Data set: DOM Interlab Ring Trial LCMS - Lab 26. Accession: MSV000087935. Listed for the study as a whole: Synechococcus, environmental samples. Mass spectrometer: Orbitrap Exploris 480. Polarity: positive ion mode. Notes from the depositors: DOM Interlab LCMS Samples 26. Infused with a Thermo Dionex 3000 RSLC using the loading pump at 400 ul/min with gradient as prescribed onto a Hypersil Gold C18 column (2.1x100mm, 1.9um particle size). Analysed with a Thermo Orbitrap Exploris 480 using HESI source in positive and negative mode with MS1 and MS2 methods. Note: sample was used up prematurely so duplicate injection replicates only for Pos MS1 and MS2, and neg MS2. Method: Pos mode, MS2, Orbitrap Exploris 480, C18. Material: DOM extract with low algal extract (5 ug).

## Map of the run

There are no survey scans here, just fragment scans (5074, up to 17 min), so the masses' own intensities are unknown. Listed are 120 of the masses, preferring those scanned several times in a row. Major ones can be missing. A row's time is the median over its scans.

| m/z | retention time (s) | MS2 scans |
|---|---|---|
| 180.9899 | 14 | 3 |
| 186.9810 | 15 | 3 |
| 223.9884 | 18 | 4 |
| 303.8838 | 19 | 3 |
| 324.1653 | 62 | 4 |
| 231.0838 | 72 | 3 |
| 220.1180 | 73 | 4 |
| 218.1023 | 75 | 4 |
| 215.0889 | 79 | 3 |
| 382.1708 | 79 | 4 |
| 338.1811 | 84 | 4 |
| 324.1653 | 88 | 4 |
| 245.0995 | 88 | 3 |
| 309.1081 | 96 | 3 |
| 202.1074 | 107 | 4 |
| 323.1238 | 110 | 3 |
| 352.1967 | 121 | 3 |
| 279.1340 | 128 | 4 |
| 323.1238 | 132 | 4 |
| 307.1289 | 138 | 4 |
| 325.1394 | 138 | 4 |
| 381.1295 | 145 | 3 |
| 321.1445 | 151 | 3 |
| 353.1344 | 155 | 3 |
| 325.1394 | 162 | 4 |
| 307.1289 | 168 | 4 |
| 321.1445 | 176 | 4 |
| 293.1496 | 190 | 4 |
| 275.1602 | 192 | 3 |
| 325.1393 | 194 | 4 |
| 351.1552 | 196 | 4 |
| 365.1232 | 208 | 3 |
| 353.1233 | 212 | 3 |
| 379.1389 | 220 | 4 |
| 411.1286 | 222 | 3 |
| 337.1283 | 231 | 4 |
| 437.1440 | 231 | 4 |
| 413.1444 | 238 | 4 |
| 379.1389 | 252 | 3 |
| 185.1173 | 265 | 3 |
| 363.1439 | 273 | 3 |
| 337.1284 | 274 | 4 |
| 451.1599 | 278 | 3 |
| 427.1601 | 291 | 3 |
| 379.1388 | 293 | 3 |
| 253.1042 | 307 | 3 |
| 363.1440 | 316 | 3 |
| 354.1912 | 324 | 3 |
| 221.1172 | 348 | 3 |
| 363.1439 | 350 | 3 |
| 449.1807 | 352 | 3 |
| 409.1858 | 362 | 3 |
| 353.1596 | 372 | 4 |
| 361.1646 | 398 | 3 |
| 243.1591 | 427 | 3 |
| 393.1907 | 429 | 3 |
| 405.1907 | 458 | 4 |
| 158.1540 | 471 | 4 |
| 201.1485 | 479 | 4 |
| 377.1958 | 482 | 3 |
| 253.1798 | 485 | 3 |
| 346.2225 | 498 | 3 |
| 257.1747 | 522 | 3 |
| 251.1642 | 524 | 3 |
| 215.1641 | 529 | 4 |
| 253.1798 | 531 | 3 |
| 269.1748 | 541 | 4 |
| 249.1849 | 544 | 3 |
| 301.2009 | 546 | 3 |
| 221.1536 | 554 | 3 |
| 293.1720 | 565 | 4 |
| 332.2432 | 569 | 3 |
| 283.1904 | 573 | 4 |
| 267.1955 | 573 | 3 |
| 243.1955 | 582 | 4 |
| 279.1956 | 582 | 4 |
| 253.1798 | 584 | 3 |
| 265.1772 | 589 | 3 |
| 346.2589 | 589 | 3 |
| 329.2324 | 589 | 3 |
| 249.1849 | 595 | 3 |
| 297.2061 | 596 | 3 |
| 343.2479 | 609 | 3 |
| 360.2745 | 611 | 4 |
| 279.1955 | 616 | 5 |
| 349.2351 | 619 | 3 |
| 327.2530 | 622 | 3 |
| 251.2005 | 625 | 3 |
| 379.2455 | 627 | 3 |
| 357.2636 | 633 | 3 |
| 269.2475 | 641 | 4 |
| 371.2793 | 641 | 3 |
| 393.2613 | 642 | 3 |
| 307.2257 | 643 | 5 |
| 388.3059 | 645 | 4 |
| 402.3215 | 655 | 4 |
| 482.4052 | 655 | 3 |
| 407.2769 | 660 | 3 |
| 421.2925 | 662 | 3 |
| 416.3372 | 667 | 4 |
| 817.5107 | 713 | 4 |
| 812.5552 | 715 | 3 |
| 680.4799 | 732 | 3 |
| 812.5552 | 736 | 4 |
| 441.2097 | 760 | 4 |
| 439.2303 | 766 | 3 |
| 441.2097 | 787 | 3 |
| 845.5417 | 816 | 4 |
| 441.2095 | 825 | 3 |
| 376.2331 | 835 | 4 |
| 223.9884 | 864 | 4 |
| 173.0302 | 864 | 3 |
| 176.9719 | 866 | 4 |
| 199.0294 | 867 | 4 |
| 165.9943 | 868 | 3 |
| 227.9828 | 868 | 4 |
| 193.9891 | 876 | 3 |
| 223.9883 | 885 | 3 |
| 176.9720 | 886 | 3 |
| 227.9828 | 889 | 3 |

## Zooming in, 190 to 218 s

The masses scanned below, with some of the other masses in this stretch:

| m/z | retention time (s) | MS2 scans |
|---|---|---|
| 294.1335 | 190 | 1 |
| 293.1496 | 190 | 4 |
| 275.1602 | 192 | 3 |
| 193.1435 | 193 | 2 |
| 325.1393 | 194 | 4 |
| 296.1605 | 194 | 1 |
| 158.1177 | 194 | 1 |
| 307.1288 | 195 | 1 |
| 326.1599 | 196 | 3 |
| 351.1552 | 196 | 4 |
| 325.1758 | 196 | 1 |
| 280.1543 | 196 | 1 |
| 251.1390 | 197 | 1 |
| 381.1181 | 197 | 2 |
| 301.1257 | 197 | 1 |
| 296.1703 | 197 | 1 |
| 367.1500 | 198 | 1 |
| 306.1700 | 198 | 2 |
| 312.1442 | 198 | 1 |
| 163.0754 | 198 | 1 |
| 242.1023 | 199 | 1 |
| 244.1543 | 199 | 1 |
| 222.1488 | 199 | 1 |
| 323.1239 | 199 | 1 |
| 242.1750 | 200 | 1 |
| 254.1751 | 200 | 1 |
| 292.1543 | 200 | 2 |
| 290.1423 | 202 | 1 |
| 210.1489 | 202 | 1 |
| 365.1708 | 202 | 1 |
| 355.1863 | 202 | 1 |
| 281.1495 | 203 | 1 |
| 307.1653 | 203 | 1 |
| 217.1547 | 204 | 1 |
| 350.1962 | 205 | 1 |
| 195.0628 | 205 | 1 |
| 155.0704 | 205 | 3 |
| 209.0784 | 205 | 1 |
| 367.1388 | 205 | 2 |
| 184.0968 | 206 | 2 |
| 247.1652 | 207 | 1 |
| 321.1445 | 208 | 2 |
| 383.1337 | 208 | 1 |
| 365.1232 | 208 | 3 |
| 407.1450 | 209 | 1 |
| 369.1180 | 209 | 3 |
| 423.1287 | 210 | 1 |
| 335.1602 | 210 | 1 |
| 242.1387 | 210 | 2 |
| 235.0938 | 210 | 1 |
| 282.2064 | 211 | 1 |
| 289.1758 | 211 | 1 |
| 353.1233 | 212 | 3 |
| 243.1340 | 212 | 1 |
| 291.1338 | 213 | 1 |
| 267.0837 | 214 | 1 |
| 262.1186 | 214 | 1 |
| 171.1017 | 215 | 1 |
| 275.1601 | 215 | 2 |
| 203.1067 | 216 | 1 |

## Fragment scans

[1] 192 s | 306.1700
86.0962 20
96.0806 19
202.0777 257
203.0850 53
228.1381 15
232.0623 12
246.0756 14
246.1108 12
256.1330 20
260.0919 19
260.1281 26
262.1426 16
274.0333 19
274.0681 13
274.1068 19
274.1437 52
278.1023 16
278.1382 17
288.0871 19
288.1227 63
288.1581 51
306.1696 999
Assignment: C17H24NO4+; most likely C17H23NO4 as [M+H]+. No structure assigned. (p = 0.78).
Annotated peaks: m/z 306.1696 C17H24NO4+ precursor; m/z 278.1382 C15H20NO4+ (C2H4 lost); m/z 274.1437 C16H20NO3+ (CH4O lost); m/z 260.1281 C15H18NO3+ (C2H6O lost); m/z 256.1330 C16H18NO2+; m/z 228.1381 C15H18NO+ (C2H6O3 lost); m/z 96.0806 C6H10N+; m/z 86.0962 C5H12N+

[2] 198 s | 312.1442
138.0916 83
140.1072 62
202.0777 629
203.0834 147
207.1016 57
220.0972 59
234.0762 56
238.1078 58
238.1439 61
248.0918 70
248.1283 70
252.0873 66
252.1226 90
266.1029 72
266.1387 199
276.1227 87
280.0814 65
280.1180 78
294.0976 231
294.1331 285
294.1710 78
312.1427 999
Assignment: C15H22NO6+; most likely C15H21NO6 as [M+H]+. No structure assigned.

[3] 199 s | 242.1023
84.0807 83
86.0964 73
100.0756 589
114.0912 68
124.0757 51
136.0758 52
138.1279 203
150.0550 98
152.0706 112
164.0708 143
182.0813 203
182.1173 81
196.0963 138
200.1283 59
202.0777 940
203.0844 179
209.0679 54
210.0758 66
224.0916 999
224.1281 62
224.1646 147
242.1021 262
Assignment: C11H16NO5+; most likely C11H15NO5 as [M+H]+. No structure assigned. (p = 0.86).
Annotated peaks: m/z 242.1021 C11H16NO5+ precursor; m/z 224.0916 C11H14NO4+ (H2O lost); m/z 210.0758 C10H12NO4+ (CH4O lost); m/z 196.0963 C10H14NO3+ (CH2O2 lost); m/z 182.0813 C9H12NO3+ (C2H4O2 lost); m/z 164.0708 C9H10NO2+ (C2H6O3 lost); m/z 152.0706 C8H10NO2+ (C3H6O3 lost); m/z 150.0550 C8H8NO2+ (C3H8O3 lost); m/z 136.0758 C8H10NO+; m/z 124.0757 C7H10NO+; m/z 114.0912 C6H12NO+; m/z 100.0756 C5H10NO+; m/z 86.0964 C5H12N+; m/z 84.0807 C5H10N+

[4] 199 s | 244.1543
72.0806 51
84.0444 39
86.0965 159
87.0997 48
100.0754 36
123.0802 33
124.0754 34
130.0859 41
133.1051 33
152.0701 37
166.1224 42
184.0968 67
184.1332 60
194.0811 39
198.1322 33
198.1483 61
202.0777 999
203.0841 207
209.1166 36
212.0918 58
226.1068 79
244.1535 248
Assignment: Best ion formula, uncertain: C12H22NO4+. Another ion of the same compound would help confirm this.

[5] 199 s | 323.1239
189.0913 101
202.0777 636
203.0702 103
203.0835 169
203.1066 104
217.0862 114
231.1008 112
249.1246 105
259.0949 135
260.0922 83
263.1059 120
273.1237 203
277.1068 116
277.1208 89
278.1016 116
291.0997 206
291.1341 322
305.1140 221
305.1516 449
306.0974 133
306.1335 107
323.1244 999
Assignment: Best ion formula, uncertain: C15H19N2O6+. This spectrum alone may not be enough to confirm it.

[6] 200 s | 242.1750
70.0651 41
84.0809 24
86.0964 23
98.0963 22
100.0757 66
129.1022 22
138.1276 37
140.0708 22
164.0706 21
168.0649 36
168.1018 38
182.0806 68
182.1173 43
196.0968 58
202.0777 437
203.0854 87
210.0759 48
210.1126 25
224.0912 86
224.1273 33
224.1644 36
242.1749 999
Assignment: Composition C13H24NO3+; not identified further. A better scan would help confirm this.

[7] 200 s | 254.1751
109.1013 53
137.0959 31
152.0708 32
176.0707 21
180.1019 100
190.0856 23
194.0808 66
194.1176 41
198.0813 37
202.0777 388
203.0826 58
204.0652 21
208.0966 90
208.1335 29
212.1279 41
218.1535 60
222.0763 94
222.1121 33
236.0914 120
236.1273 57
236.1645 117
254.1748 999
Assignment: Best ion formula, uncertain: C14H24NO3+.

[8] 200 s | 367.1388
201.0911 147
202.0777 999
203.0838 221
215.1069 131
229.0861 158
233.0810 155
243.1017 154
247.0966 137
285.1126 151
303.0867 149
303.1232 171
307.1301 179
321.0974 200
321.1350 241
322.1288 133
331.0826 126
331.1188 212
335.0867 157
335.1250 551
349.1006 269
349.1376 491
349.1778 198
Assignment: Losses from the precursor: C2H6O to 321.0974, CH2O2 + H2O to 303.1232.

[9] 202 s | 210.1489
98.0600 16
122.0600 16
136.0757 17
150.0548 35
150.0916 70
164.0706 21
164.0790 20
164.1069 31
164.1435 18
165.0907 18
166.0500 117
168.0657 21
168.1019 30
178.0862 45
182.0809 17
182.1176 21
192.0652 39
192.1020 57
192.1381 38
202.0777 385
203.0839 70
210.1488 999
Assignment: Best ion formula, uncertain: C12H20NO2+.

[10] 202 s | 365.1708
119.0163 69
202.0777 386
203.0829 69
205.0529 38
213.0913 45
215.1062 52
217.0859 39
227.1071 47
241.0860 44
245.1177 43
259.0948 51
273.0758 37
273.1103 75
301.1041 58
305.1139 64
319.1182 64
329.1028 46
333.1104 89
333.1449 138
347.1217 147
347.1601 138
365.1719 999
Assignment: Best ion formula, uncertain: C18H25N2O6+. Another ion of the same compound would help confirm this. (p = 0.81).
Annotated peaks: m/z 365.1719 C18H25N2O6+ precursor; m/z 347.1601 C18H23N2O5+ (H2O lost); m/z 333.1449 C17H21N2O5+ (CH4O lost); m/z 319.1182 C17H19O6+ (CH6N2 lost); m/z 305.1139 C15H17N2O5+ (C3H8O lost); m/z 273.0758 C15H13O5+; m/z 245.1177 C15H17O3+; m/z 241.0860 C15H13O3+; m/z 227.1071 C15H15O2+; m/z 217.0859 C13H13O3+; m/z 215.1062 C14H15O2+; m/z 213.0913 C14H13O2+

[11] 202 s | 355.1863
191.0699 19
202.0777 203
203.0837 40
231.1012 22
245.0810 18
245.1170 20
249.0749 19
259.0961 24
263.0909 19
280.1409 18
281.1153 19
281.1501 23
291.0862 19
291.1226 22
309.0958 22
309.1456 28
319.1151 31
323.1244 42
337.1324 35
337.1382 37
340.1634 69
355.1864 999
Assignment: No confident match or formula.

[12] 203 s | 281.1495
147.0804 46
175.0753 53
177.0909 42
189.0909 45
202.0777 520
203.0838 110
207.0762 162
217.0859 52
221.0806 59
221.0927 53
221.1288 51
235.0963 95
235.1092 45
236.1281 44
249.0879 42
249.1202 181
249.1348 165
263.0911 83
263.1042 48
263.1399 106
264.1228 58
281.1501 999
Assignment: Probably not a sample metabolite as such: calcium adduct ion, CaC8H25N4O4+. (p = 0.54)

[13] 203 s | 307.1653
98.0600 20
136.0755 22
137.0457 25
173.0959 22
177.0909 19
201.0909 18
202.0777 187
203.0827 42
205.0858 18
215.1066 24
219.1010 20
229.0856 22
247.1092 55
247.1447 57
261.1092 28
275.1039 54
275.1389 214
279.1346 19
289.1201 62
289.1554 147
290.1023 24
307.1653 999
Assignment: Probably not a sample metabolite as such: calcium adduct ion, CaC10H27N4O4+. (p = 0.56)

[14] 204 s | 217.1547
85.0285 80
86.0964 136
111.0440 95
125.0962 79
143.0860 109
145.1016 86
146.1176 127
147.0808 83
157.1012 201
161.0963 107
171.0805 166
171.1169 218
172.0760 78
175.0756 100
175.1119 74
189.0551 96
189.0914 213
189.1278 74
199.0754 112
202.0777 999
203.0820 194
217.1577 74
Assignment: Best ion formula, uncertain: C10H21N2O3+. This spectrum alone may not be enough to confirm it.

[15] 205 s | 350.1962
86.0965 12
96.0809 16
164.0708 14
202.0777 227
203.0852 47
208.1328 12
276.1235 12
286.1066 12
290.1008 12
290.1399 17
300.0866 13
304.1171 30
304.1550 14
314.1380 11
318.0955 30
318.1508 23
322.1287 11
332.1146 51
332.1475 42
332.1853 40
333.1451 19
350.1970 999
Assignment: Best ion formula, uncertain: C19H28NO5+. (p = 0.56).
Annotated peaks: m/z 350.1970 C19H28NO5+ precursor; m/z 332.1853 C19H26NO4+ (H2O lost); m/z 304.1550 C17H22NO4+ (C2H6O lost); m/z 276.1235 C15H18NO4+ (C4H10O lost); m/z 208.1328 C12H18NO2+; m/z 164.0708 C9H10NO2+; m/z 96.0809 C6H10N+; m/z 86.0965 C5H12N+

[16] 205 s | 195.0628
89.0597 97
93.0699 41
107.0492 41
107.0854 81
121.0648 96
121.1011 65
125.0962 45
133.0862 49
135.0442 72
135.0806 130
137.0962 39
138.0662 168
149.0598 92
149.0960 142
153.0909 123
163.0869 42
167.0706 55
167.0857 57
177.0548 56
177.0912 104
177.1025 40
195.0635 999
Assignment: Best ion formula, uncertain: C8H12NaO4+.

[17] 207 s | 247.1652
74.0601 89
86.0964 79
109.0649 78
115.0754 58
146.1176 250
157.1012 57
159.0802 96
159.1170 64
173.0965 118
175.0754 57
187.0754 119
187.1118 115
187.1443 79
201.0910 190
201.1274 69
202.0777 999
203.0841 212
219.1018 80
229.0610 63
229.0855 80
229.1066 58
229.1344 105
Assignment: Best ion formula, uncertain: C11H23N2O4+. This spectrum alone may not be enough to confirm it.

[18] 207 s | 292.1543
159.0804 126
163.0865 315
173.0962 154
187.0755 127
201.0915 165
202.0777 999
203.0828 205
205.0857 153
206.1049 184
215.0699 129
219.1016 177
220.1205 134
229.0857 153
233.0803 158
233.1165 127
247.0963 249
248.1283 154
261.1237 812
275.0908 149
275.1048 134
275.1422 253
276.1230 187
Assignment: Best ion formula, uncertain: C16H22NO4+. This spectrum alone may not be enough to confirm it. (p = 0.56).
Annotated peaks: m/z 276.1230 C15H18NO4+ (CH4 lost); m/z 248.1283 C14H18NO3+ (C2H4O lost); m/z 247.0963 C14H15O4+ (C2H7N lost); m/z 233.1165 C14H17O3+ (C2H5NO lost); m/z 233.0803 C13H13O4+ (C3H9N lost); m/z 229.0857 C14H13O3+; m/z 219.1016 C13H15O3+ (C3H7NO lost); m/z 215.0699 C13H11O3+; m/z 205.0857 C12H13O3+ (C4H9NO lost); m/z 201.0915 C13H13O2+ (C3H9NO2 lost); m/z 187.0755 C12H11O2+; m/z 173.0962 C12H13O+; m/z 159.0804 C11H11O+

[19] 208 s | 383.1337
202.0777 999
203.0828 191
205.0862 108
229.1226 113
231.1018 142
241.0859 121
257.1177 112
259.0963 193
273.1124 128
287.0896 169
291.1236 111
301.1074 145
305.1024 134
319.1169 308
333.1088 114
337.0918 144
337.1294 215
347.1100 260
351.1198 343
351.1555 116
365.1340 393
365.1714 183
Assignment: C18H23O9+; most likely C18H22O9 as [M+H]+. No structure assigned. A better scan would help confirm this. (p = 0.75).
Annotated peaks: m/z 337.0918 C16H17O8+ (C2H6O lost); m/z 319.1169 C17H19O6+ (CH2O2 + H2O lost); m/z 305.1024 C16H17O6+ (C2H6O3 lost); m/z 301.1074 C17H17O5+; m/z 291.1236 C16H19O5+ (C2H4O4 lost); m/z 273.1124 C16H17O4+; m/z 259.0963 C15H15O4+; m/z 257.1177 C16H17O3+; m/z 241.0859 C15H13O3+; m/z 231.1018 C14H15O3+; m/z 229.1226 C15H17O2+; m/z 205.0862 C12H13O3+

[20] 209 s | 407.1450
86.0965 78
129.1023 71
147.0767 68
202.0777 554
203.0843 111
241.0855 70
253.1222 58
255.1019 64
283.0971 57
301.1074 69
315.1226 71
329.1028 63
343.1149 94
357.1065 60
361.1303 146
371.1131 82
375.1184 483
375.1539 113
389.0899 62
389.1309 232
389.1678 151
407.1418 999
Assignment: Losses from the precursor: CH4O to 375.1184. Small ions: 147.0767 C5H11N2O3+, 129.1023 C6H13N2O+, 86.0965 C5H12N+.

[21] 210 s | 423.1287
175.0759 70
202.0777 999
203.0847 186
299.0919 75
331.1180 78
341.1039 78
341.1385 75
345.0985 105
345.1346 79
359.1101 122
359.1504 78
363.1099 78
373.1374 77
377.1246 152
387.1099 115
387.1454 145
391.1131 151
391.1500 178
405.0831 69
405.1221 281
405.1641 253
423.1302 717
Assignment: Unassigned.

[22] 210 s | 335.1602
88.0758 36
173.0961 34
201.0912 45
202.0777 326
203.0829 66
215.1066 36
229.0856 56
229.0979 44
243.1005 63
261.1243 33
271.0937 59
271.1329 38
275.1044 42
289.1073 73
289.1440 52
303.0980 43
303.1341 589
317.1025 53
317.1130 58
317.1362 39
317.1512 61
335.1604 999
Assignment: Best ion formula, uncertain: C17H23N2O5+. This spectrum alone may not be enough to confirm it. (p = 0.72).
Annotated peaks: m/z 335.1604 C17H23N2O5+ precursor; m/z 303.1341 C16H19N2O4+ (CH4O lost); m/z 289.1073 C16H17O5+ (CH6N2 lost); m/z 261.1243 C14H17N2O3+ (C3H6O2 lost); m/z 229.0979 C13H13N2O2+; m/z 229.0856 C14H13O3+; m/z 215.1066 C14H15O2+; m/z 201.0912 C13H13O2+; m/z 173.0961 C12H13O+; m/z 88.0758 C4H10NO+

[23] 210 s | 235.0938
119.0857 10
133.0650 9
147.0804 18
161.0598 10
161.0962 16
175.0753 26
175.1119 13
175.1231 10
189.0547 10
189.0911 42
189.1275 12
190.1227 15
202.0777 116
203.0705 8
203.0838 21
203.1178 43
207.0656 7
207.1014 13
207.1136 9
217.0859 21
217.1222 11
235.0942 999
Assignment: Best ion formula, uncertain: C11H16NaO4+. Another ion of the same compound would help confirm this.

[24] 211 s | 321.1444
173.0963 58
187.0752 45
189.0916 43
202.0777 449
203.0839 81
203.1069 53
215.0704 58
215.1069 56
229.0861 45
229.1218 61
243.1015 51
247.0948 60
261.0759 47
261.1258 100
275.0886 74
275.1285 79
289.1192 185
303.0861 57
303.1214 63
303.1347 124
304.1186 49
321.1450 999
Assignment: Composition C16H21N2O5+; not identified further. A better scan would help confirm this.

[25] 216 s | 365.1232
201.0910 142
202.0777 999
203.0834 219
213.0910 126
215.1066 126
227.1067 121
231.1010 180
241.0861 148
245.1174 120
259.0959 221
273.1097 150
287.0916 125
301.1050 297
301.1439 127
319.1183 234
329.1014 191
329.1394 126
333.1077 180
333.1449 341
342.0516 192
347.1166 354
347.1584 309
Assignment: Composition C18H21O8+; not identified further. (p = 0.99).
Annotated peaks: m/z 329.1014 C18H17O6+ (2 H2O lost); m/z 319.1183 C17H19O6+ (CH2O2 lost); m/z 287.0916 C16H15O5+ (C2H6O3 lost); m/z 259.0959 C15H15O4+; m/z 245.1174 C15H17O3+; m/z 241.0861 C15H13O3+; m/z 231.1010 C14H15O3+; m/z 227.1067 C15H15O2+; m/z 215.1066 C14H15O2+; m/z 213.0910 C14H13O2+; m/z 201.0910 C13H13O2+

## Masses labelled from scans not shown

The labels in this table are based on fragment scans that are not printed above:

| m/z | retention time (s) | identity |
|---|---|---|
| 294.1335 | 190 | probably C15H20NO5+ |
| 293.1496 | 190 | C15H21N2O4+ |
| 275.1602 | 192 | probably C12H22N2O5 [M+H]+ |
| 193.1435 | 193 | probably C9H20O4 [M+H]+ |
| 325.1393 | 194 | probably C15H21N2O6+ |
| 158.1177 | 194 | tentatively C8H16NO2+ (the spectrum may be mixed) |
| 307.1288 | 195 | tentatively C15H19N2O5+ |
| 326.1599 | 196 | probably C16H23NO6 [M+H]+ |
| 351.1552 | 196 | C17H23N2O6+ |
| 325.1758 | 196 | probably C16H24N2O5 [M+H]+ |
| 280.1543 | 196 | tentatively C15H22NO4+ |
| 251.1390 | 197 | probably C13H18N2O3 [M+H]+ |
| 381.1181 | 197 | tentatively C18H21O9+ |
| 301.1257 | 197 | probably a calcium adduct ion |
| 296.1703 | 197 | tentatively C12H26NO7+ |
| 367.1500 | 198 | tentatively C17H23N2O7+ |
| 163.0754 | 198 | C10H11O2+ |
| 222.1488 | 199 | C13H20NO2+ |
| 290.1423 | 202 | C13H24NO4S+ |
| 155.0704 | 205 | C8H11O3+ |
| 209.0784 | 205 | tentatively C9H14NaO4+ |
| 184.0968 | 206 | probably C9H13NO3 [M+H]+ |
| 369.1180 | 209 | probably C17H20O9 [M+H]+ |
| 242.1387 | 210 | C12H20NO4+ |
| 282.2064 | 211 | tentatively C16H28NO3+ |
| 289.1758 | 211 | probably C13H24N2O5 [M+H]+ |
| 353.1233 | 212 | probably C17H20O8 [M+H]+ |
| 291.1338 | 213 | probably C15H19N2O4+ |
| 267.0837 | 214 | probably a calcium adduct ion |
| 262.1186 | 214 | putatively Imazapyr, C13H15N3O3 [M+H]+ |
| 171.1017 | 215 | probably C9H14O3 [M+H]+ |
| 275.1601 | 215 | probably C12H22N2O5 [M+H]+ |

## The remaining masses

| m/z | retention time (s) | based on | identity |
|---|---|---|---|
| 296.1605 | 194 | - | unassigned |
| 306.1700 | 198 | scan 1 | probably C17H23NO4 [M+H]+ |
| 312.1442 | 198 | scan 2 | probably C15H21NO6 [M+H]+ |
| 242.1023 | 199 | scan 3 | probably C11H15NO5 [M+H]+ |
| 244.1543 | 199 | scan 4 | tentatively C12H22NO4+ |
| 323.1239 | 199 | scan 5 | tentatively C15H19N2O6+ |
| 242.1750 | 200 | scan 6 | probably C13H24NO3+ |
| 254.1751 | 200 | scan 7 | tentatively C14H24NO3+ |
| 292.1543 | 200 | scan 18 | tentatively C16H22NO4+ |
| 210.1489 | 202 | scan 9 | tentatively C12H20NO2+ |
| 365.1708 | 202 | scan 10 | tentatively C18H25N2O6+ |
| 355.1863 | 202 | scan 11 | unassigned |
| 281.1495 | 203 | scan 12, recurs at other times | probably a calcium adduct ion (perhaps background, or a peak's tail) |
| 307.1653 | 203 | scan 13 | probably a calcium adduct ion |
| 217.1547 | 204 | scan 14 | tentatively C10H21N2O3+ |
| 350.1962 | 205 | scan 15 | tentatively C19H28NO5+ |
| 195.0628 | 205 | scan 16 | tentatively C8H12NaO4+ |
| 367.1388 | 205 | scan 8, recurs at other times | unassigned (perhaps background, or a peak's tail) |
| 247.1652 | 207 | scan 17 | tentatively C11H23N2O4+ |
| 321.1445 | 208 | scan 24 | probably C16H21N2O5+ |
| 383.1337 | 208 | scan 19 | probably C18H22O9 [M+H]+ |
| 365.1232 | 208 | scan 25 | C18H21O8+ |
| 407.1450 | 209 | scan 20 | unassigned |
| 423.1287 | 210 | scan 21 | unassigned |
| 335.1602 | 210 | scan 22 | tentatively C17H23N2O5+ |
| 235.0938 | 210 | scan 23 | tentatively C11H16NaO4+ |
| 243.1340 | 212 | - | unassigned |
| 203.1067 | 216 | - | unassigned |